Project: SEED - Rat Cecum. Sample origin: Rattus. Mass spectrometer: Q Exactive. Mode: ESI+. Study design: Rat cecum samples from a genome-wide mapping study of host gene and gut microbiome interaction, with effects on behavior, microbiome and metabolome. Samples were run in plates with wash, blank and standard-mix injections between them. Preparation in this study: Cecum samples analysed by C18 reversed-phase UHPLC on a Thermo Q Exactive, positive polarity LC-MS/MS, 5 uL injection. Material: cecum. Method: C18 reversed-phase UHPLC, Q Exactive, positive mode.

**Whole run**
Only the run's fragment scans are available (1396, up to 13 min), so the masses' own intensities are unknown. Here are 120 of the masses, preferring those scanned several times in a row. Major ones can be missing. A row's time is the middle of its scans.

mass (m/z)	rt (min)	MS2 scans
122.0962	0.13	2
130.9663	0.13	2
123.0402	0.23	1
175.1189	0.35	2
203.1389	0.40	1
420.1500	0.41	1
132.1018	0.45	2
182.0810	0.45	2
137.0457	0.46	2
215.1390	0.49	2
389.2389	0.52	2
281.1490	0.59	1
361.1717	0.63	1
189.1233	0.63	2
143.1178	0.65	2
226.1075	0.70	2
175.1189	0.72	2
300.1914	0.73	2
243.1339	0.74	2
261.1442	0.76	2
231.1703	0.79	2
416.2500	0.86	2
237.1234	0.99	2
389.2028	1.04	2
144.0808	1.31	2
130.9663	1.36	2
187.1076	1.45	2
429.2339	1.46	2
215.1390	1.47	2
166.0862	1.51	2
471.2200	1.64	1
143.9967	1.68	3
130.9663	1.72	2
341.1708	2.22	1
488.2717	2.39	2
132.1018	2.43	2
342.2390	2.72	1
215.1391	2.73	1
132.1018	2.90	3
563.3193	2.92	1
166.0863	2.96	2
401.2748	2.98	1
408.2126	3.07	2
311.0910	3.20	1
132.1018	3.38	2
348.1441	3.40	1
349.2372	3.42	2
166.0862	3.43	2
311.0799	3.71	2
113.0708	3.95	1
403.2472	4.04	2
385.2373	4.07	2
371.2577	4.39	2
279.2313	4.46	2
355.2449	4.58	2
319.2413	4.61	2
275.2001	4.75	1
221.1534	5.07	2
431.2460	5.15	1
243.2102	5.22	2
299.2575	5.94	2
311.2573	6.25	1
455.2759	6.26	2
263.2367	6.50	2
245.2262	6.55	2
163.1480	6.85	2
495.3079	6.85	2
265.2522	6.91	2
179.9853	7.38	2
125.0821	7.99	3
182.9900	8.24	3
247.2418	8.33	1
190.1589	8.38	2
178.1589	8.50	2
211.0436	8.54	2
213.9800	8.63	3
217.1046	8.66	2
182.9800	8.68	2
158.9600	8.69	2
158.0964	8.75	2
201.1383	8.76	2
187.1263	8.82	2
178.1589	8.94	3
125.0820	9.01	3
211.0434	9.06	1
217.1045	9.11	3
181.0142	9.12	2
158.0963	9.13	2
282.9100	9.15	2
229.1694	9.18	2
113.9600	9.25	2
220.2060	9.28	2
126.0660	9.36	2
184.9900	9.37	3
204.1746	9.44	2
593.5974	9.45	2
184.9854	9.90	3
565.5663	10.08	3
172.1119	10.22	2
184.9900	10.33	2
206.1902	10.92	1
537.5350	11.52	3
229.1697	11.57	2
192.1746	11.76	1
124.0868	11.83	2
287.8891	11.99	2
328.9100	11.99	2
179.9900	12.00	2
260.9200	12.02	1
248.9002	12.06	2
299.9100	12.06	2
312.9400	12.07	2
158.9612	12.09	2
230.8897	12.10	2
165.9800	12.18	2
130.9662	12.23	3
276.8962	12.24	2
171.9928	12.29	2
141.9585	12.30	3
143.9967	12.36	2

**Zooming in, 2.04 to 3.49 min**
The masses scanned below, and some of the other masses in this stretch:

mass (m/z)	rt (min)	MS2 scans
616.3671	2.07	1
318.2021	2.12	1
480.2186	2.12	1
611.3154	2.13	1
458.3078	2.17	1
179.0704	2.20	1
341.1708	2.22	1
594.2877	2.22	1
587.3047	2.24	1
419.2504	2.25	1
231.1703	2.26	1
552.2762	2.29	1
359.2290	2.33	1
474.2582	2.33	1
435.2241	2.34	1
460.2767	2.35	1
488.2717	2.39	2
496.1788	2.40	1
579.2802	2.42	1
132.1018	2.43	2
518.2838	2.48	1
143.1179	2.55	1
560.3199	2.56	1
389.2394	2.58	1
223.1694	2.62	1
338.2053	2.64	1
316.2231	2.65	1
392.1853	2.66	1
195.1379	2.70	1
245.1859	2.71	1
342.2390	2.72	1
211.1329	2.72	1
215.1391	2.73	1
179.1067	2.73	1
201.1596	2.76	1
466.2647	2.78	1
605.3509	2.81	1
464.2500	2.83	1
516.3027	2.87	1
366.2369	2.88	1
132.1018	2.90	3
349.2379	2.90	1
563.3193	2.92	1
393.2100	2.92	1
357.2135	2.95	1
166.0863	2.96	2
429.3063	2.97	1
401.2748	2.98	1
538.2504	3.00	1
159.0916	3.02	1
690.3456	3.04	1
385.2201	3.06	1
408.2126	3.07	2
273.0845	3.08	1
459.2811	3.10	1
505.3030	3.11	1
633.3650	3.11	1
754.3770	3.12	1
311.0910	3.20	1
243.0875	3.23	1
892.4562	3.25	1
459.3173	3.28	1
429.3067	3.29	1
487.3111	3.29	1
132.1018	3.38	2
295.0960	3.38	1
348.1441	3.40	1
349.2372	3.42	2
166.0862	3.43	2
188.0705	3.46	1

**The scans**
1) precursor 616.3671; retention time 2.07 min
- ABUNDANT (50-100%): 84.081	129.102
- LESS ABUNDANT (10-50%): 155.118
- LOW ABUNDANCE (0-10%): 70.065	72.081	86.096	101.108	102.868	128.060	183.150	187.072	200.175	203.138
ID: Best ion formula, uncertain: C27H50N7O9+. (p = 0.59).
Peak formulas, by exact mass:
- 200.175 C10H22N3O+
- 183.150 C10H19N2O+
- 155.118 C8H15N2O+
- 129.102 C6H13N2O+
- 101.108 C5H13N2+
- 86.096 C5H12N+
- 84.081 C5H10N+
- 72.081 C4H10N+
- 70.065 C4H8N+

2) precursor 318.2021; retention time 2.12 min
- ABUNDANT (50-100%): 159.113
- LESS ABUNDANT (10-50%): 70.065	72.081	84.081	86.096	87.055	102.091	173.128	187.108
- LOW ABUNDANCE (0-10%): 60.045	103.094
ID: C14H28N3O5+; most likely C14H27N3O5 as [M+H]+. No structure assigned. (p = 0.97).
Ranked candidates for C14H27N3O5 [M+H]+:
- Ser-Val-Ile, CCC(C)C(NC(=O)C(NC(=O)C(N)CO)C(C)C)C(=O)O (0.20)
- Ser-Val-Leu, CC(C)CC(NC(=O)C(NC(=O)C(N)CO)C(C)C)C(=O)O (0.15)
- Ser-Leu-Val, CC(C)CC(NC(=O)C(N)CO)C(=O)NC(C(=O)O)C(C)C (0.07)
- something else (0.58)
Peak formulas, by exact mass:
- 187.108 C8H15N2O3+
- 173.128 C8H17N2O2+
- 159.113 C7H15N2O2+
- 102.091 C5H12NO+
- 87.055 C3H7N2O+
- 86.096 C5H12N+
- 84.081 C5H10N+
- 72.081 C4H10N+
- 70.065 C4H8N+
- 60.045 C2H6NO+

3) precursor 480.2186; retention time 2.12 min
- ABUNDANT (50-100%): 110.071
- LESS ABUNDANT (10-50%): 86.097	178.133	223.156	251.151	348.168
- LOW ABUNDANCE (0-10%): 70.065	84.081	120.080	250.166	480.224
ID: Best ion formula, uncertain: C20H30N7O7+. (p = 0.56).
Peak formulas, by exact mass:
- 480.224 C20H30N7O7+ precursor
- 251.151 C14H21NO3+•
- 250.166 C12H20N5O+
- 223.156 C11H19N4O+
- 178.133 C10H16N3+
- 120.080 C8H10N+
- 110.071 C5H8N3+
- 86.097 C5H12N+
- 84.081 C5H10N+
- 70.065 C4H8N+

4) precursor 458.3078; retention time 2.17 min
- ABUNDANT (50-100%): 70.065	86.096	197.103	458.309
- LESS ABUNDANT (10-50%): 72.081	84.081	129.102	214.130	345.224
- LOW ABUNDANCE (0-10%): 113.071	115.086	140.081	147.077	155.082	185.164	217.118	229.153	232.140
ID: C20H40N7O5+; most likely C20H39N7O5 as [M+H]+. No structure assigned. (p = 0.84).
Peak formulas, by exact mass:
- 458.309 C20H40N7O5+ precursor
- 345.224 C14H29N6O4+
- 232.140 C8H18N5O3+
- 217.118 C9H17N2O4+
- 214.130 C8H16N5O2+
- 197.103 C8H13N4O2+
- 185.164 C10H21N2O+
- 155.082 C7H11N2O2+
- 147.077 C5H11N2O3+
- 140.081 C6H10N3O+
- 129.102 C6H13N2O+
- 115.086 C5H11N2O+
- 113.071 C5H9N2O+
- 86.096 C5H12N+
- 84.081 C5H10N+
- 72.081 C4H10N+
- 70.065 C4H8N+

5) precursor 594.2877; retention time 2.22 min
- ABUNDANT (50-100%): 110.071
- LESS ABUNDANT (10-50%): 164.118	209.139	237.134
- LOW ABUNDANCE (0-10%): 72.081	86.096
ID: Best ion formula, uncertain: C26H40N7O9+. (p = 0.75).
Peak formulas, by exact mass:
- 209.139 C10H17N4O+
- 164.118 C9H14N3+
- 110.071 C5H8N3+
- 86.096 C5H12N+
- 72.081 C4H10N+

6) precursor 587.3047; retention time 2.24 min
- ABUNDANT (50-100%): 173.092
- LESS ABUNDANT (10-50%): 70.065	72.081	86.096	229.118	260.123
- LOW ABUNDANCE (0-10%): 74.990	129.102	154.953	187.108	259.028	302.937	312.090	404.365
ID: Fragments with one fitting formula: 173.092 C7H13N2O3+, 129.102 C6H13N2O+, 86.096 C5H12N+, 72.081 C4H10N+, 70.065 C4H8N+. Possible markers: 86.096 (leucine or isoleucine immonium), 70.065 (proline immonium). Formula: undetermined. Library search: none.

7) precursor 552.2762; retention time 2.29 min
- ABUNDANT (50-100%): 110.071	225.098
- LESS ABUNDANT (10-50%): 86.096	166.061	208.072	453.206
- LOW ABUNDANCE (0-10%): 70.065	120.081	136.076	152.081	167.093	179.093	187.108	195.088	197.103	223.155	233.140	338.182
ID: Best ion formula, uncertain: C24H38N7O8+. (p = 0.81). Likely class: Polypeptides.
Peak formulas, by exact mass:
- 233.140 C12H17N4O+
- 225.098 C9H13N4O3+
- 208.072 C9H10N3O3+
- 197.103 C8H13N4O2+
- 195.088 C8H11N4O2+
- 187.108 C8H15N2O3+
- 179.093 C8H11N4O+
- 167.093 C7H11N4O+
- 166.061 C7H8N3O2+
- 152.081 C7H10N3O+
- 136.076 C8H10NO+
- 120.081 C8H10N+
- 110.071 C5H8N3+
- 86.096 C5H12N+
- 70.065 C4H8N+

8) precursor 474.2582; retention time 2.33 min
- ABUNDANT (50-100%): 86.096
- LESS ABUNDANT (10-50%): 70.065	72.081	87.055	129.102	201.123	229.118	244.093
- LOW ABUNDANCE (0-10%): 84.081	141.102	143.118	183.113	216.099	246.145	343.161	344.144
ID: Fragments with one fitting formula: 129.102 C6H13N2O+, 87.055 C3H7N2O+, 86.096 C5H12N+, 72.081 C4H10N+, 70.065 C4H8N+. Possible markers: 86.096 (leucine or isoleucine immonium). Formula: undetermined. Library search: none.

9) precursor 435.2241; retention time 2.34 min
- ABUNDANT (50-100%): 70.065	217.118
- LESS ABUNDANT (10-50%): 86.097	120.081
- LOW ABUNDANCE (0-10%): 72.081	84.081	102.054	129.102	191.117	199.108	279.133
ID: Best ion formula, uncertain: C21H31N4O6+. This ion alone may not settle the call. (p = 0.69).
Peak formulas, by exact mass:
- 279.133 C14H19N2O4+
- 217.118 C9H17N2O4+
- 199.108 C9H15N2O3+
- 191.117 C11H15N2O+
- 129.102 C6H13N2O+
- 120.081 C8H10N+
- 102.054 C4H8NO2+
- 86.097 C5H12N+
- 84.081 C5H10N+
- 72.081 C4H10N+
- 70.065 C4H8N+

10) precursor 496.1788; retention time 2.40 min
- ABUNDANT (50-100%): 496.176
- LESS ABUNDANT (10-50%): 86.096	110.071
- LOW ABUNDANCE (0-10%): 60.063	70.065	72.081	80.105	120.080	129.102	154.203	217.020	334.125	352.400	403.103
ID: Neutral losses: C6H10O5 to 334.125. Fragments with one fitting formula: 129.102 C6H13N2O+, 120.080 C8H10N+, 110.071 C5H8N3+, 86.096 C5H12N+, 72.081 C4H10N+, 70.065 C4H8N+. Possible markers: 120.080 (phenylalanine immonium), 110.071 (histidine immonium), 86.096 (leucine or isoleucine immonium). Formula: undetermined. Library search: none.

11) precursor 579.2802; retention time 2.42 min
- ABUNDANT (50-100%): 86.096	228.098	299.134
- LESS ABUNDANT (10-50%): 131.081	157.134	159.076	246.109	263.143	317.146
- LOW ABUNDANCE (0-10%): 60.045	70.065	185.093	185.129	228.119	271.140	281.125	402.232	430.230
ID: C23H43N6O9S+; most likely C23H42N6O9S as [M+H]+. No structure assigned. (p = 0.72).
Peak formulas, by exact mass:
- 430.230 C18H32N5O7+
- 317.146 C12H21N4O6+
- 281.125 C12H17N4O4+
- 271.140 C11H19N4O4+
- 246.109 C9H16N3O5+
- 228.119 C6H18N3O6+
- 228.098 C9H14N3O4+
- 185.129 C9H17N2O2+
- 159.076 C6H11N2O3+
- 157.134 C8H17N2O+
- 131.081 C5H11N2O2+
- 86.096 C5H12N+
- 70.065 C4H8N+
- 60.045 C2H6NO+

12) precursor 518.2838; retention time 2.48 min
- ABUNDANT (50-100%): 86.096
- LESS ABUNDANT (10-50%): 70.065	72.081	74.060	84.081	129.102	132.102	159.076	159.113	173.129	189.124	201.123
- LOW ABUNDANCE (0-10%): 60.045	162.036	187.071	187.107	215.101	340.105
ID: C22H40N5O9+; most likely C22H39N5O9 as [M+H]+. No structure assigned. A better scan would help confirm this. (p = 0.77).
Peak formulas, by exact mass:
- 201.123 C9H17N2O3+
- 187.107 C8H15N2O3+
- 187.071 C7H11N2O4+
- 173.129 C8H17N2O2+
- 159.113 C7H15N2O2+
- 159.076 C6H11N2O3+
- 132.102 C6H14NO2+
- 129.102 C6H13N2O+
- 86.096 C5H12N+
- 84.081 C5H10N+
- 74.060 C3H8NO+
- 72.081 C4H10N+
- 70.065 C4H8N+
- 60.045 C2H6NO+

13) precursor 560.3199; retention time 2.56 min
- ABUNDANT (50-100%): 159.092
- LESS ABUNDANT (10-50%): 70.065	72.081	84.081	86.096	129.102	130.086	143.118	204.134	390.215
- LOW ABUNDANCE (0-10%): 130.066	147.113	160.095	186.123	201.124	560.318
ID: Fragments with one fitting formula: 159.092 C10H11N2+, 147.113 C6H15N2O2+, 143.118 C7H15N2O+, 130.086 C6H12NO2+, 129.102 C6H13N2O+, 86.096 C5H12N+, 84.081 C5H10N+, 72.081 C4H10N+, 70.065 C4H8N+. Possible markers: 159.092 (tryptophan immonium), 86.096 (leucine or isoleucine immonium), 84.081 (lysine or pipecolate immonium). Formula: undetermined. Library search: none.

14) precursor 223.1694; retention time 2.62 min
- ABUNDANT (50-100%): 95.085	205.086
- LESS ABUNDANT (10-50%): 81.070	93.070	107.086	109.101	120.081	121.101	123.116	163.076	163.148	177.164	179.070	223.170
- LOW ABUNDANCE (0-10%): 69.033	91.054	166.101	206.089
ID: Neutral losses: CH2O2 to 177.164, C2H4O2 to 163.148. Fragments with one fitting formula: 163.148 C12H19+, 123.116 C9H15+, 121.101 C9H13+, 109.101 C8H13+, 107.086 C8H11+, 95.085 C7H11+, 93.070 C7H9+, 91.054 C7H7+, 81.070 C6H9+, 69.033 C4H5O+. Formula: undetermined. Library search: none.

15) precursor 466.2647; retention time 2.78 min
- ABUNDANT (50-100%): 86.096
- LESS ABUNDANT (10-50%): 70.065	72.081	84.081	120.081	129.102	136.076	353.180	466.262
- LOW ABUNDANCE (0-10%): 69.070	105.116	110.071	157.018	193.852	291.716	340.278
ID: Fragments with one fitting formula: 136.076 C8H10NO+, 129.102 C6H13N2O+, 120.081 C8H10N+, 110.071 C5H8N3+, 86.096 C5H12N+, 84.081 C5H10N+, 72.081 C4H10N+, 70.065 C4H8N+, 69.070 C5H9+. Possible markers: 120.081 (phenylalanine immonium), 86.096 (leucine or isoleucine immonium). Formula: undetermined. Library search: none.

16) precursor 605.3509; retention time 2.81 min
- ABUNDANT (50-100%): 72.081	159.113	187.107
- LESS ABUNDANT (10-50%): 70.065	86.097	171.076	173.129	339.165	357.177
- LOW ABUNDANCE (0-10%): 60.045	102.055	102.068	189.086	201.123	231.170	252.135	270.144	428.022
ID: C26H49N6O10+; most likely C26H48N6O10 as [M+H]+. No structure assigned. (p = 0.77).
Peak formulas, by exact mass:
- 270.144 C12H20N3O4+
- 231.170 C11H23N2O3+
- 201.123 C9H17N2O3+
- 187.107 C8H15N2O3+
- 173.129 C8H17N2O2+
- 171.076 C7H11N2O3+
- 159.113 C7H15N2O2+
- 102.055 C4H8NO2+
- 86.097 C5H12N+
- 72.081 C4H10N+
- 70.065 C4H8N+
- 60.045 C2H6NO+

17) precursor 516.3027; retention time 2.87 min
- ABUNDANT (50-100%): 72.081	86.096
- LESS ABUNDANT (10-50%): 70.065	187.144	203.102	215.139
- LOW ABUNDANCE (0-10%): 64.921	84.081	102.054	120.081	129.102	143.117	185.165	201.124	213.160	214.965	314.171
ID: C23H42N5O8+; most likely C23H41N5O8 as [M+H]+. No structure assigned. (p = 0.86).
Peak formulas, by exact mass:
- 314.171 C14H24N3O5+
- 215.139 C10H19N2O3+
- 213.160 C11H21N2O2+
- 203.102 C8H15N2O4+
- 201.124 C9H17N2O3+
- 187.144 C9H19N2O2+
- 185.165 C10H21N2O+
- 143.117 C7H15N2O+
- 129.102 C6H13N2O+
- 120.081 C8H10N+
- 102.054 C4H8NO2+
- 86.096 C5H12N+
- 84.081 C5H10N+
- 72.081 C4H10N+
- 70.065 C4H8N+

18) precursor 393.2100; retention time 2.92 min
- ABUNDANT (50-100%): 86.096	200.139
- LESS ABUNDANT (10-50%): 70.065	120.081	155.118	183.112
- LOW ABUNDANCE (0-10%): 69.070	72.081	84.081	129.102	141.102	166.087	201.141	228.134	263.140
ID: Fragments with one fitting formula: 166.087 C9H12NO2+, 155.118 C8H15N2O+, 141.102 C7H13N2O+, 129.102 C6H13N2O+, 120.081 C8H10N+, 86.096 C5H12N+, 84.081 C5H10N+, 72.081 C4H10N+, 70.065 C4H8N+. Possible markers: 120.081 (phenylalanine immonium), 86.096 (leucine or isoleucine immonium), 70.065 (proline immonium). Formula candidates: C14H29N6O7+, score 0.11. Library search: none.

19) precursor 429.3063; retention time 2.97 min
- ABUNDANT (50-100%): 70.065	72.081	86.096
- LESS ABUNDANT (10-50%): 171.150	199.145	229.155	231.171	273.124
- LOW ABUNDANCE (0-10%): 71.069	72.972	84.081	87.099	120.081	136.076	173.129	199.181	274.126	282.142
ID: Best ion formula, uncertain: C21H41N4O5+. The call may need more than this one scan. (p = 0.60).
Peak formulas, by exact mass:
- 229.155 C11H21N2O3+
- 199.181 C11H23N2O+
- 199.145 C10H19N2O2+
- 173.129 C8H17N2O2+
- 171.150 C9H19N2O+
- 136.076 C8H10NO+
- 120.081 C8H10N+
- 86.096 C5H12N+
- 84.081 C5H10N+
- 72.081 C4H10N+
- 70.065 C4H8N+

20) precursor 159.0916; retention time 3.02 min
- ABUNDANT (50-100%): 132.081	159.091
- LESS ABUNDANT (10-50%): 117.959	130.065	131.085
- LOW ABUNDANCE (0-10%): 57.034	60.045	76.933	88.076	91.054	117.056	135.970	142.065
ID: C10H11N2+; most likely C10H10N2 as [M+H]+. No structure assigned. (p = 0.85).
Peak formulas, by exact mass:
- 159.091 C10H11N2+ precursor
- 142.065 C10H8N+ loss of NH3
- 132.081 C9H10N+ loss of HCN
- 130.065 C9H8N+ loss of CH3N
- 91.054 C7H7+ loss of C3H4N2

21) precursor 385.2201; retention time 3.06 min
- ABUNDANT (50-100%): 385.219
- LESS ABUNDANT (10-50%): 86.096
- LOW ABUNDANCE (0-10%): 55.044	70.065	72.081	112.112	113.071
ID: Fragments with one fitting formula: 113.071 C5H9N2O+, 112.112 C7H14N+, 86.096 C5H12N+, 72.081 C4H10N+, 70.065 C4H8N+. Possible markers: 86.096 (leucine or isoleucine immonium), 70.065 (proline immonium). Formula: undetermined. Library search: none.

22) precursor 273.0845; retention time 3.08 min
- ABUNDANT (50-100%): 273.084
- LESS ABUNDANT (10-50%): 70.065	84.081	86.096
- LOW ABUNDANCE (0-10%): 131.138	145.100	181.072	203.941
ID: Fragments with one fitting formula: 86.096 C5H12N+, 84.081 C5H10N+, 70.065 C4H8N+. Possible markers: 86.096 (leucine or isoleucine immonium), 84.081 (lysine or pipecolate immonium), 70.065 (proline immonium). Formula: undetermined. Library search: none.

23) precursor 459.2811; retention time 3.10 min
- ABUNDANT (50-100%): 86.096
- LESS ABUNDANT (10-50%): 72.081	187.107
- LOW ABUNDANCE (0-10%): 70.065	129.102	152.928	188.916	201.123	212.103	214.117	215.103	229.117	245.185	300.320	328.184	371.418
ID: Tentatively CCC(C)C(N)C(=O)NC(CC(C)C)C(=O)NC(CC(=O)O)C(=O)NC(C(=O)O)C(C)C or a related isomer (C21H38N4O7, [M+H]+). (p = 0.52).
Peak formulas, by exact mass:
- 245.185 C12H25N2O3+
- 229.117 C10H17N2O4+
- 215.103 C9H15N2O4+
- 212.103 C9H14N3O3+
- 201.123 C9H17N2O3+
- 187.107 C8H15N2O3+
- 129.102 C6H13N2O+
- 86.096 C5H12N+
- 72.081 C4H10N+
- 70.065 C4H8N+

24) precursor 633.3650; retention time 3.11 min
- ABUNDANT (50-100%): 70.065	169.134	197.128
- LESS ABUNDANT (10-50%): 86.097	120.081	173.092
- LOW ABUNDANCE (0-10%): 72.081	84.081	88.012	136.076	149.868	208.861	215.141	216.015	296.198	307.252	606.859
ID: Fragments with one fitting formula: 173.092 C7H13N2O3+, 169.134 C9H17N2O+, 136.076 C8H10NO+, 120.081 C8H10N+, 86.097 C5H12N+, 84.081 C5H10N+, 72.081 C4H10N+, 70.065 C4H8N+. Possible markers: 120.081 (phenylalanine immonium), 86.097 (leucine or isoleucine immonium), 70.065 (proline immonium). Formula: undetermined. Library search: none.

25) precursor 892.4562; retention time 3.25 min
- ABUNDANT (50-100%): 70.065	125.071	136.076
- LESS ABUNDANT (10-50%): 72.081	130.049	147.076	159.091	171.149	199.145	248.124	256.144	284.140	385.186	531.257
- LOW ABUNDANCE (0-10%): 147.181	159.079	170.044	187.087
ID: Likely CC(C)C(N)C(=O)NC(C(=O)NC(Cc1ccc(O)cc1)C(=O)N1CCCC1C(=O)NC(Cc1c[nH]c2ccccc12)C(=O)NC(C(=O)NC(CCC(N)=O)C(=O)O)C(C)O)C(C)C or a close isomer (C44H61N9O11, [M+H]+). (p = 0.76). Likely class: Polypeptides.
Peak formulas, by exact mass:
- 284.140 C16H18N3O2+
- 256.144 C15H18N3O+
- 248.124 C9H18N3O5+
- 199.145 C10H19N2O2+
- 187.087 C11H11N2O+
- 171.149 C9H19N2O+
- 170.044 C7H8NO4+
- 159.091 C10H11N2+
- 147.076 C5H11N2O3+
- 136.076 C8H10NO+
- 130.049 C5H8NO3+
- 125.071 C6H9N2O+
- 72.081 C4H10N+
- 70.065 C4H8N+

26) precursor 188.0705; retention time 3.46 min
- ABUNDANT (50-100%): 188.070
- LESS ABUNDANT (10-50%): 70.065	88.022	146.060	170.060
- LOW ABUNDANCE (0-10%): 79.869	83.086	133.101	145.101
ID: Composition C11H10NO2+; not identified further.

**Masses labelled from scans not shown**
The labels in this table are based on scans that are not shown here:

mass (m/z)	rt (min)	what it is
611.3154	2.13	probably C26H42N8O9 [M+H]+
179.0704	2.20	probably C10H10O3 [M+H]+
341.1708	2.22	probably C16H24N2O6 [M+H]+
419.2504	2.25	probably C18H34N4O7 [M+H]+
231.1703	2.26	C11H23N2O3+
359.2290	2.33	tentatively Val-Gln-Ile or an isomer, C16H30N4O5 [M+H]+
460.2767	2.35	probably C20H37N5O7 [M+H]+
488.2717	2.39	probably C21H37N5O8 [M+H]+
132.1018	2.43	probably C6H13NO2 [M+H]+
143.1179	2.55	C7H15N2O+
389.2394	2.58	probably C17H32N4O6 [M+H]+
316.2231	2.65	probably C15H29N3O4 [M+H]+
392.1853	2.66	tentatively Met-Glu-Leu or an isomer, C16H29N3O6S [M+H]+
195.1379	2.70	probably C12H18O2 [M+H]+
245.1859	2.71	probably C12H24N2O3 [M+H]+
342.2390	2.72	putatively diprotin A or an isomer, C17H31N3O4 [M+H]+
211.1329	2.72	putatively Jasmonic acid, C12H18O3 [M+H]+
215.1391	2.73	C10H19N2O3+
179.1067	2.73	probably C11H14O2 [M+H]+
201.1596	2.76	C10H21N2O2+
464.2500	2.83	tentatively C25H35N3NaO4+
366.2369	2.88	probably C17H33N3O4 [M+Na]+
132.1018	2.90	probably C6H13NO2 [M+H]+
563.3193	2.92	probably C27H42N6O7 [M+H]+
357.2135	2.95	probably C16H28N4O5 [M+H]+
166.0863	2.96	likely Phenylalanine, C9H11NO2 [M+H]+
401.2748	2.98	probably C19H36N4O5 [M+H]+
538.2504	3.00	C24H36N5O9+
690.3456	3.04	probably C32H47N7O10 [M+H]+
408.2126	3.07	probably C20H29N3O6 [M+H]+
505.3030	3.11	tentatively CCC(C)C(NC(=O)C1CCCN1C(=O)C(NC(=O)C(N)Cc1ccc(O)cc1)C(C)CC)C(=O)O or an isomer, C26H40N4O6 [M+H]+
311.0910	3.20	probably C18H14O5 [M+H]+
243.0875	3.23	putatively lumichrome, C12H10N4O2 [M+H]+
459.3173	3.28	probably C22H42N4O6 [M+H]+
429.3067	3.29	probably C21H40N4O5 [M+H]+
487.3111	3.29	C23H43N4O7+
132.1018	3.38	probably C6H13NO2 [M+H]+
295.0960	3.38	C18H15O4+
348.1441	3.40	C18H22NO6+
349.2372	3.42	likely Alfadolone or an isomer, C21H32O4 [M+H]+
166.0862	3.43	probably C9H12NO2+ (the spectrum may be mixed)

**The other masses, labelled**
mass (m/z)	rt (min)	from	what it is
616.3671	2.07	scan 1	tentatively C27H50N7O9+
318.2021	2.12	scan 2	probably C14H27N3O5 [M+H]+
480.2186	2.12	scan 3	tentatively C20H30N7O7+
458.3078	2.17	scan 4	probably C20H39N7O5 [M+H]+
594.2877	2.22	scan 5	tentatively C26H40N7O9+
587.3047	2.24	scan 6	unlabelled
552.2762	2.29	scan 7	tentatively C24H38N7O8+
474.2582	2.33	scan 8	unlabelled
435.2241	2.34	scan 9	tentatively C21H31N4O6+
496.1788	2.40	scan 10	unlabelled
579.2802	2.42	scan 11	probably C23H42N6O9S [M+H]+
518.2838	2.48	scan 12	probably C22H39N5O9 [M+H]+
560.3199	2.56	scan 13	unlabelled
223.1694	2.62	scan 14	unlabelled
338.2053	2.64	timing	probably [M+Na]+ of the molecule that gives 316.2231 (C15H29N3O4)
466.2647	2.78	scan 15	unlabelled
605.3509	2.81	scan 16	probably C26H48N6O10 [M+H]+
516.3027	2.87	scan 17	probably C23H41N5O8 [M+H]+
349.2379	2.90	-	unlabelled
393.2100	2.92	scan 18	unlabelled
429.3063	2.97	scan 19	tentatively C21H41N4O5+
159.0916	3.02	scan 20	probably C10H10N2 [M+H]+
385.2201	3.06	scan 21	unlabelled
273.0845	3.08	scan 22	unlabelled
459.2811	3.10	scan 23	tentatively CCC(C)C(N)C(=O)NC(CC(C)C)C(=O)NC(CC(=O)O)C(=O)NC(C(=O)O)C(C)C or an isomer, C21H38N4O7 [M+H]+
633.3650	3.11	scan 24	unlabelled
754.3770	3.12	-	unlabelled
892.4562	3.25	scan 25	likely CC(C)C(N)C(=O)NC(C(=O)NC(Cc1ccc(O)cc1)C(=O)N1CCCC1C(=O)NC(Cc1c[nH]c2ccccc12)C(=O)NC(C(=O)NC(CCC(N)=O)C(=O)O)C(C)O)C(C)C or an isomer, C44H61N9O11 [M+H]+
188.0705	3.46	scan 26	probably C11H10NO2+

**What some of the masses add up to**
- At 2.65 min, 2 masses probably come from one molecule, C15H29N3O4: 316.2231 [M+H]+ and 338.2053 [M+Na]+.